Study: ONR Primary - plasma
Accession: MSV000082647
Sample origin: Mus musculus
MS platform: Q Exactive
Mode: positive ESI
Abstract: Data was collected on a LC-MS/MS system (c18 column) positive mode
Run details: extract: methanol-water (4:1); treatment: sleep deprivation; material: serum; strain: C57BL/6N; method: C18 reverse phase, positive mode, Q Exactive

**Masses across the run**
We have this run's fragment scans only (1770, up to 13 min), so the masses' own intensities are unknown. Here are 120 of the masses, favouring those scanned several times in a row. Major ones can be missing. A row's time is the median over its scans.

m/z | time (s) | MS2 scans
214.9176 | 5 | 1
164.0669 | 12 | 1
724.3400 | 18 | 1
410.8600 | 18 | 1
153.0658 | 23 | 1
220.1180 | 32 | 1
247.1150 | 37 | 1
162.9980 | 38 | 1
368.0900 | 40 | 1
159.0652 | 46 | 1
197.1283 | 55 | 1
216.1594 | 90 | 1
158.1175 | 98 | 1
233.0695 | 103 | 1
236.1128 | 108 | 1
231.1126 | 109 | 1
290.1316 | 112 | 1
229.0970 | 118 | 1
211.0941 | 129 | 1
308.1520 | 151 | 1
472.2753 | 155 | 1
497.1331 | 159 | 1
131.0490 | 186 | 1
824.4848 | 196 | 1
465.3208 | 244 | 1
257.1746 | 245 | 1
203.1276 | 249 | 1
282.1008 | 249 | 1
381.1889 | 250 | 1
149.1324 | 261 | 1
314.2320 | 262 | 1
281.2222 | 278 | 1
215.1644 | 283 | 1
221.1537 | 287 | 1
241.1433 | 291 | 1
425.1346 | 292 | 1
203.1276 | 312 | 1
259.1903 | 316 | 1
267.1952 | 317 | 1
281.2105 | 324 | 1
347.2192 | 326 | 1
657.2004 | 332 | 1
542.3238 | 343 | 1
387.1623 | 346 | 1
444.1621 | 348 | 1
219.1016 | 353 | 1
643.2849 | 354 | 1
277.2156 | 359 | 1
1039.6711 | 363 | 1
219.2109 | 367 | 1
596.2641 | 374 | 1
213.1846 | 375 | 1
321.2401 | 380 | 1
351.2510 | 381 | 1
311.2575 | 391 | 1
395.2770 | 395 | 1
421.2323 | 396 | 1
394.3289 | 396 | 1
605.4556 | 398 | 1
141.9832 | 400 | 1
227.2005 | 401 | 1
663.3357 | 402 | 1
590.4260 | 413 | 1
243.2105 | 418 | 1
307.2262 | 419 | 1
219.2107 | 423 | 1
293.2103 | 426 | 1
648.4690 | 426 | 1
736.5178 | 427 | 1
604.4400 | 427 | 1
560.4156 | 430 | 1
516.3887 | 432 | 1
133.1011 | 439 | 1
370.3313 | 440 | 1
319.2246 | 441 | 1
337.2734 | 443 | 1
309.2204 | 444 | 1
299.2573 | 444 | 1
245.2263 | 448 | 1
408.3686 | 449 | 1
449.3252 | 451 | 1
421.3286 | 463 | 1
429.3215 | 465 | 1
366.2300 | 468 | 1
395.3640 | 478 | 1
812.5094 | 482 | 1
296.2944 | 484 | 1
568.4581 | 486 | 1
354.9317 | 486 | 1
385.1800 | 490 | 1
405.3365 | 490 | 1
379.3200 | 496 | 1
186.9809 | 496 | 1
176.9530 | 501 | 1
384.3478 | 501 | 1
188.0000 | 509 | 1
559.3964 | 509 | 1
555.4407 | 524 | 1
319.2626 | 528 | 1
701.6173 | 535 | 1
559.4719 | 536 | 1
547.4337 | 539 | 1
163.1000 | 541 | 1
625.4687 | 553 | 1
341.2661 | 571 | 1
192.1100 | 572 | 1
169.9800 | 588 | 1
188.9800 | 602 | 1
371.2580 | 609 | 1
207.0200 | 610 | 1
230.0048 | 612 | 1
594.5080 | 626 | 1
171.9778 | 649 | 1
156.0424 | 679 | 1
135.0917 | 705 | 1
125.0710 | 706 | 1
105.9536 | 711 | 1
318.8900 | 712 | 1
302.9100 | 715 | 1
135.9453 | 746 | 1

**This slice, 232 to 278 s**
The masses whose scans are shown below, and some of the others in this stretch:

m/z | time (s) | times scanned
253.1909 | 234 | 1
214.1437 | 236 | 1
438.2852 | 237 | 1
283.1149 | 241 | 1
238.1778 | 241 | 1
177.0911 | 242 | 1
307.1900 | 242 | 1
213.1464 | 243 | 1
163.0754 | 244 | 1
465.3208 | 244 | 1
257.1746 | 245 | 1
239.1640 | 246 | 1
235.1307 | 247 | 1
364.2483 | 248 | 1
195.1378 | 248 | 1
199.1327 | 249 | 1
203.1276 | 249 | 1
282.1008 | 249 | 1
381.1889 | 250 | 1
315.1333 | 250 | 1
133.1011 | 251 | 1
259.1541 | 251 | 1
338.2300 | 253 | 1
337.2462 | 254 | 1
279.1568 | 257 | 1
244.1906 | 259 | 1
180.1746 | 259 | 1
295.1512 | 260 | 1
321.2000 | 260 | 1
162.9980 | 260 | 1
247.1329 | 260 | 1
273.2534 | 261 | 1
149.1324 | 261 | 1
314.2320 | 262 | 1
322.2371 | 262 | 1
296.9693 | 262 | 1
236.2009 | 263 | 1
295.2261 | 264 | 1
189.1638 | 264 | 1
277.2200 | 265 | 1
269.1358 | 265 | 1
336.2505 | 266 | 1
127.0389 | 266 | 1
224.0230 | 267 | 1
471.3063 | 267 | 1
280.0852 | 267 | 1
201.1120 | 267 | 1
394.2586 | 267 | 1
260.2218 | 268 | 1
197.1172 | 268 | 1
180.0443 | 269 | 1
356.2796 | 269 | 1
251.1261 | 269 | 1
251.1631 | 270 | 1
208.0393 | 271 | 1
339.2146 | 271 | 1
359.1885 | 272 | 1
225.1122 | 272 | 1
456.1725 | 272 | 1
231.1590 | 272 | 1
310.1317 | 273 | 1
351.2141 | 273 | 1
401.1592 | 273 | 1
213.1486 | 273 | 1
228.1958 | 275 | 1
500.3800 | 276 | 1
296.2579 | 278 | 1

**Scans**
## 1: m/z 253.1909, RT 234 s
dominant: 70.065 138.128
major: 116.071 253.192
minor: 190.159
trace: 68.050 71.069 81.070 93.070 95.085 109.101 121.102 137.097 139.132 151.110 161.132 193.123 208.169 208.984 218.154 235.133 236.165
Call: Best ion formula, uncertain: C14H25N2O2+.
Peak assignments:
68.050: C4H6N+
70.065: C4H8N+
116.071: C5H10NO2+
138.128: C9H16N+
190.159: C13H20N+ (CH5NO2 lost)
218.154: C14H20NO+ (H2O + NH3 lost)
236.165: C14H22NO2+ (NH3 lost)
253.192: precursor

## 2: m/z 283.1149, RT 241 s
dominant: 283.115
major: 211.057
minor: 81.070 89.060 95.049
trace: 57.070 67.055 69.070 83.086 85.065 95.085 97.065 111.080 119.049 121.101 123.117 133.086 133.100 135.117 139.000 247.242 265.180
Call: Ion C12H20NaO6+, likely [M+Na]+ of C12H20O6; structure open.
Peak assignments:
57.070: C4H9+
67.055: C5H7+
69.070: C5H9+
81.070: C6H9+
83.086: C6H11+
85.065: C5H9O+
89.060: C4H9O2+
95.049: C6H7O+
95.085: C7H11+
97.065: C6H9O+
111.080: C7H11O+
119.049: C8H7O+
121.101: C9H13+
123.117: C9H15+
133.086: C6H13O3+
135.117: C10H15+
139.000: C4H4NaO4+
211.057: C8H12NaO5+ (C4H8O lost)
283.115: precursor

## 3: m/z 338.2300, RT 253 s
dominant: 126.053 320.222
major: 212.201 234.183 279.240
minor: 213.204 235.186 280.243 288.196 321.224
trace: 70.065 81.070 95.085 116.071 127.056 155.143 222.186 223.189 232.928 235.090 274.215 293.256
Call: Fragments with one fitting formula: 116.071 C5H10NO2+, 70.065 C4H8N+. No confident formula. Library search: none.

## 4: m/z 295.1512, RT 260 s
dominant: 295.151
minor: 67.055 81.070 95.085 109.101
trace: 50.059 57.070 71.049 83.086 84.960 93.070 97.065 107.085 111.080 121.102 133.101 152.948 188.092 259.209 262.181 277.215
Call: Composition C14H24NaO5+; not identified further. Another ion of the same compound would help confirm this.
Peak assignments:
57.070: C4H9+
67.055: C5H7+
71.049: C4H7O+
81.070: C6H9+
83.086: C6H11+
93.070: C7H9+
95.085: C7H11+
97.065: C6H9O+
107.085: C8H11+
109.101: C8H13+
111.080: C7H11O+
121.102: C9H13+
133.101: C10H13+
295.151: precursor

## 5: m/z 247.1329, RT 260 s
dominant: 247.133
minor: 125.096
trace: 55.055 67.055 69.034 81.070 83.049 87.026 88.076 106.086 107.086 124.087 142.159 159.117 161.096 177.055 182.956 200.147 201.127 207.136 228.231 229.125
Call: Composition C15H19O3+; not identified further.
Peak assignments:
55.055: C4H7+
67.055: C5H7+
69.034: C4H5O+
81.070: C6H9+
83.049: C5H7O+
107.086: C8H11+
125.096: C8H13O+
159.117: C12H15+ (C3H4O3 lost)
161.096: C11H13O+ (C4H6O2 lost)
177.055: C10H9O3+ (C5H10 lost)
201.127: C14H17O+ (CH2O2 lost)
247.133: precursor

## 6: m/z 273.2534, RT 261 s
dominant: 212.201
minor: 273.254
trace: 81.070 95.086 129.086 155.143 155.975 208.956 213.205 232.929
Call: Composition C15H33N2O2+; not identified further.
Peak assignments:
212.201: C13H26NO+ (C2H7NO lost)
273.254: precursor

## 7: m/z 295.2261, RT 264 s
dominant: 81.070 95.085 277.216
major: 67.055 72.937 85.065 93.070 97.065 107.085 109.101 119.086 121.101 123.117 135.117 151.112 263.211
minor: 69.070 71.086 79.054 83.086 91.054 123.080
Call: Composition C18H31O3+; not identified further.
Peak assignments:
67.055: C5H7+
69.070: C5H9+
71.086: C5H11+
79.054: C6H7+
81.070: C6H9+
83.086: C6H11+
85.065: C5H9O+
91.054: C7H7+
93.070: C7H9+
95.085: C7H11+
97.065: C6H9O+
107.085: C8H11+
109.101: C8H13+
119.086: C9H11+
121.101: C9H13+
123.080: C8H11O+
123.117: C9H15+
135.117: C10H15+
151.112: C10H15O+
277.216: C18H29O2+ (H2O lost)

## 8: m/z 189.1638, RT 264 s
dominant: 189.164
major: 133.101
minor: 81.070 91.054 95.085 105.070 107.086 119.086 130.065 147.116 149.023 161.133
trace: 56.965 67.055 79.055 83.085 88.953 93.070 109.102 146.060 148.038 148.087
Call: Composition C14H21+; not identified further.
Peak assignments:
67.055: C5H7+
79.055: C6H7+
81.070: C6H9+
83.085: C6H11+
91.054: C7H7+ (C7H14 lost)
93.070: C7H9+ (C7H12 lost)
95.085: C7H11+ (C7H10 lost)
105.070: C8H9+ (C6H12 lost)
107.086: C8H11+ (C6H10 lost)
109.102: C8H13+ (C6H8 lost)
119.086: C9H11+ (C5H10 lost)
133.101: C10H13+ (C4H8 lost)
147.116: C11H15+ (C3H6 lost)
161.133: C12H17+ (C2H4 lost)
189.164: precursor

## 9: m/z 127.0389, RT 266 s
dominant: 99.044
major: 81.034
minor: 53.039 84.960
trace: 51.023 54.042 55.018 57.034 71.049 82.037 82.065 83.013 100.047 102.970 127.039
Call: Composition C6H7O3+; not identified further.
Peak assignments:
53.039: C4H5+ (C2H2O3 lost)
71.049: C4H7O+ (C2O2 lost)
81.034: C5H5O+ (CH2O2 lost)
99.044: C5H7O2+ (CO lost)
127.039: precursor

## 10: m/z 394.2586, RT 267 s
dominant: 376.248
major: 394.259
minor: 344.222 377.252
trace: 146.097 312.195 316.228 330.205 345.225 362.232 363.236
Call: Ion C22H36NO5+, likely [M+H]+ of C22H35NO5; structure open.
Peak assignments:
344.222: C21H30NO3+
362.232: C21H32NO4+ (CH4O lost)
376.248: C22H34NO4+ (H2O lost)
394.259: precursor

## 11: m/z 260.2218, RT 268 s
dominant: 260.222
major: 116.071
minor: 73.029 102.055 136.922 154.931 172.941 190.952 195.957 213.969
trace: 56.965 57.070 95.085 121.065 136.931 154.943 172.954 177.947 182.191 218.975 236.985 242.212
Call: [M+H]+ of C14H29NO3; probably CCCCCCCCCCNC(C(=O)O)C(C)O or a near isomer.

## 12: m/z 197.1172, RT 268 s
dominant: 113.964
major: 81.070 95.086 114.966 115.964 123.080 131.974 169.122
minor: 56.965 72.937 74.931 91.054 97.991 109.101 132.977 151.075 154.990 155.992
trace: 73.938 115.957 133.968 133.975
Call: Best ion formula, uncertain: C11H17O3+. The call may need more than this one scan. Some main peaks are unassigned, so the spectrum may be mixed.

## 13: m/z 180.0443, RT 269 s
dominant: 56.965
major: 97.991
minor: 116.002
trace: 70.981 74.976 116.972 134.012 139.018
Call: Likely calcium adduct ion: CaC6H10N3O+.

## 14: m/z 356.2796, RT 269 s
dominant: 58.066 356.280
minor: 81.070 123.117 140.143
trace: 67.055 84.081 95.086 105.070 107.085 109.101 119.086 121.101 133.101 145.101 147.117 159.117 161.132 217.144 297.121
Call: Composition C20H38NO4+; not identified further. Class: Fatty Acyls.
Peak assignments:
58.066: C3H8N+
81.070: C6H9+
84.081: C5H10N+
95.086: C7H11+
123.117: C9H15+
140.143: C9H18N+
159.117: C12H15+
356.280: precursor

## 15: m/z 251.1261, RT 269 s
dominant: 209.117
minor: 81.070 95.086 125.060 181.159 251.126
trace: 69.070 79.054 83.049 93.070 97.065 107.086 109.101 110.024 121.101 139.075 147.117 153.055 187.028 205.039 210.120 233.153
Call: Ion C12H20NaO4+, likely [M+Na]+ of C12H20O4; structure open. This scan alone may not settle the call.
Peak assignments:
81.070: C6H9+
93.070: C7H9+
95.086: C7H11+
97.065: C6H9O+
109.101: C8H13+
121.101: C9H13+
125.060: C7H9O2+
209.117: C12H17O3+
251.126: precursor

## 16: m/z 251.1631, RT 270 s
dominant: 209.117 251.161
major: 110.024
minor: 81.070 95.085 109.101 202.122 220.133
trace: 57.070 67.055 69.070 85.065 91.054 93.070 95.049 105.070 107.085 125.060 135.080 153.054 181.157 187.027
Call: Precursor loses C3H6 to 209.117. Fragments with one fitting formula: 153.054 C8H9O3+, 135.080 C9H11O+, 125.060 C7H9O2+, 109.101 C8H13+, 107.085 C8H11+, 105.070 C8H9+, 95.085 C7H11+, 95.049 C6H7O+, 93.070 C7H9+, 91.054 C7H7+, 85.065 C5H9O+, 81.070 C6H9+, 69.070 C5H9+, 67.055 C5H7+, 57.070 C4H9+. No confident formula. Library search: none.

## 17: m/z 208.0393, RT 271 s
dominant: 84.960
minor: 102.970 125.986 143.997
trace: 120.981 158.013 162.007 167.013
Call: Likely calcium adduct ion: CaC7H10N3O2+.

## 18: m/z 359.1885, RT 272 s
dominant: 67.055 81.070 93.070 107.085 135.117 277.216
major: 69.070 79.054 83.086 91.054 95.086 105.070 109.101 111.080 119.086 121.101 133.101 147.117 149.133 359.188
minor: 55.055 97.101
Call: Fragments with one fitting formula: 149.133 C11H17+, 147.117 C11H15+, 135.117 C10H15+, 133.101 C10H13+, 121.101 C9H13+, 119.086 C9H11+, 111.080 C7H11O+, 109.101 C8H13+, 107.085 C8H11+, 105.070 C8H9+, 97.101 C7H13+, 95.086 C7H11+, 93.070 C7H9+, 91.054 C7H7+, 83.086 C6H11+, 81.070 C6H9+, 79.054 C6H7+, 69.070 C5H9+, 67.055 C5H7+, 55.055 C4H7+. Tentative formulas, best first: C18H31O5S+, score 0.43. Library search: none.

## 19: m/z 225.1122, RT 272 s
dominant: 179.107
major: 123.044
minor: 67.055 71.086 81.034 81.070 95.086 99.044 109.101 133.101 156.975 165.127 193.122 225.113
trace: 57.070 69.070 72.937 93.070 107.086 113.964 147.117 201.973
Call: Ion C12H17O4+, likely [M+H]+ of C12H16O4; structure open.
Peak assignments:
57.070: C4H9+
67.055: C5H7+
69.070: C5H9+
71.086: C5H11+
81.034: C5H5O+
81.070: C6H9+
93.070: C7H9+
95.086: C7H11+
99.044: C5H7O2+
107.086: C8H11+
109.101: C8H13+
123.044: C7H7O2+
133.101: C10H13+ (C2H4O4 lost)
147.117: C11H15+ (CH2O4 lost)
179.107: C11H15O2+ (CH2O2 lost)
225.113: precursor
Candidates for C12H16O4 [M+H]+, with the chance of each:
12% Olivetolcarboxylic acid, CCCCCc1cc(O)cc(O)c1C(=O)O
9% 2-hydroxy-5-butoxyphenylacetic acid, CCCCOc1ccc(O)c(CC(=O)O)c1
79% none of these

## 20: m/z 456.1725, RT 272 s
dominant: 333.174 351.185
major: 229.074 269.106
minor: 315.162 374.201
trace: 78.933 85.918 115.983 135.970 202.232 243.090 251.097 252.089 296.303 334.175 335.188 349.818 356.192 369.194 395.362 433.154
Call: Tentative formulas, best first: C18H34NO8S2+, score 0.09. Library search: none.

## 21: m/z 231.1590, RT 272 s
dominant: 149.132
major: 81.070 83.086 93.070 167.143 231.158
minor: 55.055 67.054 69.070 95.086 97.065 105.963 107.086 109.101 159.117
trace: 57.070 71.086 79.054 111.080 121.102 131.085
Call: Putatively Dodecanedioic acid (C12H22O4, [M+H]+): C(CCCCCCCCCC(=O)O)C(=O)O Chain isomers are possible.
Peak assignments:
55.055: C4H7+
57.070: C4H9+
67.054: C5H7+
69.070: C5H9+
81.070: C6H9+
83.086: C6H11+
93.070: C7H9+
95.086: C7H11+
97.065: C6H9O+
107.086: C8H11+
109.101: C8H13+
111.080: C7H11O+
121.102: C9H13+
149.132: C11H17+
159.117: C12H15+
167.143: C11H19O+ (CH2O2 + H2O lost)
231.158: precursor

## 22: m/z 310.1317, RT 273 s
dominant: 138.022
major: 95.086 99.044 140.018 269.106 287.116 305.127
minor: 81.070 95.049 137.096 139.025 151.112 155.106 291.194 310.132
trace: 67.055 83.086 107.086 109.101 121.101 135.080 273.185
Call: Best ion formula, uncertain: C15H21ClN3O2+. The call may need more than this one scan.
Peak assignments:
67.055: C5H7+
81.070: C6H9+
83.086: C6H11+
95.049: C6H7O+
95.086: C7H11+
99.044: C5H7O2+
107.086: C8H11+
109.101: C8H13+
121.101: C9H13+
135.080: C9H11O+
137.096: C9H13O+
151.112: C10H15O+
155.106: C9H15O2+
269.106: C13H18ClN2O2+ (C2H3N lost)
310.132: precursor

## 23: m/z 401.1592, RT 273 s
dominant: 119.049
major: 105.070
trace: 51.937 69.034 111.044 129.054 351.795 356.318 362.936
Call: Ion C22H25O7+, likely [M+H]+ of C22H24O7; structure open. Class: Benzene and substituted derivatives.
Peak assignments:
105.070: C8H9+
119.049: C8H7O+

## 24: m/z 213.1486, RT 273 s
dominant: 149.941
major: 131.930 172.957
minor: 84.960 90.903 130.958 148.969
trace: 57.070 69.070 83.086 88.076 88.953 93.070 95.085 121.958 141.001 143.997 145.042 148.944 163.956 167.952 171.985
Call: Composition C12H21O3+; not identified further. This scan alone may not settle the call. Some main peaks are unassigned, so the spectrum may be mixed.

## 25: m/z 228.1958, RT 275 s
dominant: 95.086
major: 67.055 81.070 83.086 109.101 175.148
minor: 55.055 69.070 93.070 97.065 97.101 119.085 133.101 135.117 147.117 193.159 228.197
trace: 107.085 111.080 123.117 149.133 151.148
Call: Composition C13H26NO2+; not identified further.
Peak assignments:
55.055: C4H7+
67.055: C5H7+
69.070: C5H9+
81.070: C6H9+
83.086: C6H11+
93.070: C7H9+
95.086: C7H11+
97.065: C6H9O+
97.101: C7H13+
107.085: C8H11+
109.101: C8H13+
111.080: C7H11O+
119.085: C9H11+
123.117: C9H15+
133.101: C10H13+
135.117: C10H15+
147.117: C11H15+
149.133: C11H17+
151.148: C11H19+ (C2H7NO2 lost)
175.148: C13H19+ (2 H2O + NH3 lost)
193.159: C13H21O+ (H2O + NH3 lost)
228.197: precursor

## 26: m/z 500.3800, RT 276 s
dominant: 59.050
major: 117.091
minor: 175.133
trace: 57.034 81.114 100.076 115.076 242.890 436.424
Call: [M+NH4]+ of C24H50O9, probably PPG (8), CC(O)COC(C)COC(C)COC(C)COC(C)COC(C)COC(C)COC(C)CO.
Peak assignments:
57.034: C3H5O+
59.050: C3H7O+
117.091: C6H13O2+
175.133: C9H19O3+
Candidates for C24H50O9 [M+NH4]+, with the chance of each:
72% PPG (8), CC(O)COC(C)COC(C)COC(C)COC(C)COC(C)COC(C)COC(C)CO
6% CC(O)COC(C)COC(C)COC(C)COCC(C)OCC(C)OCC(C)OCC(C)O
22% none of these

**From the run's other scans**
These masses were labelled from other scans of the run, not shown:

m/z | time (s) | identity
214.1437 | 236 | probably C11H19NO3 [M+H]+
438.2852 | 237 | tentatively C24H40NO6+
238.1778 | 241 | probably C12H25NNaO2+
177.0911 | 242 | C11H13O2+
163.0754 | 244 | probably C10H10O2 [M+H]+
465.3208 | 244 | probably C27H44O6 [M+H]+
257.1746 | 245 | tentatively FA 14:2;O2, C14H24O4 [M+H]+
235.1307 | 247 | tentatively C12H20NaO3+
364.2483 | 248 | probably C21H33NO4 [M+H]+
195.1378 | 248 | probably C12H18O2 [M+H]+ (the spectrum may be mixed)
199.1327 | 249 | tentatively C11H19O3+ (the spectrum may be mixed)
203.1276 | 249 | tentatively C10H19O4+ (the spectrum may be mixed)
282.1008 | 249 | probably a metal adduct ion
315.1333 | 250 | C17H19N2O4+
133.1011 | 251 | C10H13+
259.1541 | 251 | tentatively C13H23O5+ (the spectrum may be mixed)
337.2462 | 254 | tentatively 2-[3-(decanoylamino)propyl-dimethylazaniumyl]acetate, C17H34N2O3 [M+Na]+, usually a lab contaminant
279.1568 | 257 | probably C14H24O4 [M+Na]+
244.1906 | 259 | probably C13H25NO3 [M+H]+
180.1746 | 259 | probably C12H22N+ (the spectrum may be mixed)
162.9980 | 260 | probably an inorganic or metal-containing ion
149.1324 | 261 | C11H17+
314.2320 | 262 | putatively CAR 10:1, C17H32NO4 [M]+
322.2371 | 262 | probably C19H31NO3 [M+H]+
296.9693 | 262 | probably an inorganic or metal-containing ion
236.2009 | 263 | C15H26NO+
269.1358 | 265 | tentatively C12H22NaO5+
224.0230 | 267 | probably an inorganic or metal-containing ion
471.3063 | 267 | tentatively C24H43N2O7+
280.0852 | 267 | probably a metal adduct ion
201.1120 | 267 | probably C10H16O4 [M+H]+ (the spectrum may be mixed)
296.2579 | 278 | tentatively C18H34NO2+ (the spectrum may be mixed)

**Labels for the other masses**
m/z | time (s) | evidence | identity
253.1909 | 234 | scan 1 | tentatively C14H25N2O2+
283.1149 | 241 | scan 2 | probably C12H20O6 [M+Na]+
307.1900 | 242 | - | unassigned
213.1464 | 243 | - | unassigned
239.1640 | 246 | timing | probably [M+H-H2O]+ of the molecule that gives 257.1746 (tentatively FA 14:2;O2)
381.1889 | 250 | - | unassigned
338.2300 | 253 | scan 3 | unassigned
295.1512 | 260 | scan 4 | probably C14H24NaO5+
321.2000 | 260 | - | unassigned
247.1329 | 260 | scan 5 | C15H19O3+
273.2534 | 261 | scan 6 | C15H33N2O2+
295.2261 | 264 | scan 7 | C18H31O3+
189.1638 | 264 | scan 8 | C14H21+
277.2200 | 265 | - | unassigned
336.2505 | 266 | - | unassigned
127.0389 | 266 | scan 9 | C6H7O3+
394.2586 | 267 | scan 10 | probably C22H35NO5 [M+H]+
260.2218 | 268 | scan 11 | likely CCCCCCCCCCNC(C(=O)O)C(C)O or an isomer, C14H29NO3 [M+H]+
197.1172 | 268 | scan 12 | tentatively C11H17O3+ (the spectrum may be mixed)
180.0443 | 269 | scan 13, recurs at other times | probably a calcium adduct ion (perhaps background, or a peak's tail)
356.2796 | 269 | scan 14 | C20H38NO4+
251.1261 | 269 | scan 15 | probably C12H20O4 [M+Na]+
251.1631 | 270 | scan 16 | unassigned
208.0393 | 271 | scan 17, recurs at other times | probably a calcium adduct ion (perhaps background, or a peak's tail)
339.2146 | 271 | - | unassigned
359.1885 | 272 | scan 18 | unassigned
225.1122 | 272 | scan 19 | probably C12H16O4 [M+H]+
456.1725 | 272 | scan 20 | unassigned
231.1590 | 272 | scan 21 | putatively Dodecanedioic acid or an isomer, C12H22O4 [M+H]+
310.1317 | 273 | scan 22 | tentatively C15H21ClN3O2+
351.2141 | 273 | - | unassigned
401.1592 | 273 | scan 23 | probably C22H24O7 [M+H]+
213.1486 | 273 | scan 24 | probably C12H21O3+ (the spectrum may be mixed)
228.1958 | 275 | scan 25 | C13H26NO2+
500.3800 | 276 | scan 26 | likely PPG (8), C24H50O9 [M+NH4]+, usually a lab contaminant

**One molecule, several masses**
- At 245 s, 2 masses probably come from one molecule, tentatively FA 14:2;O2 (C14H24O4): 257.1746 [M+H]+ and 239.1640 [M+H-H2O]+.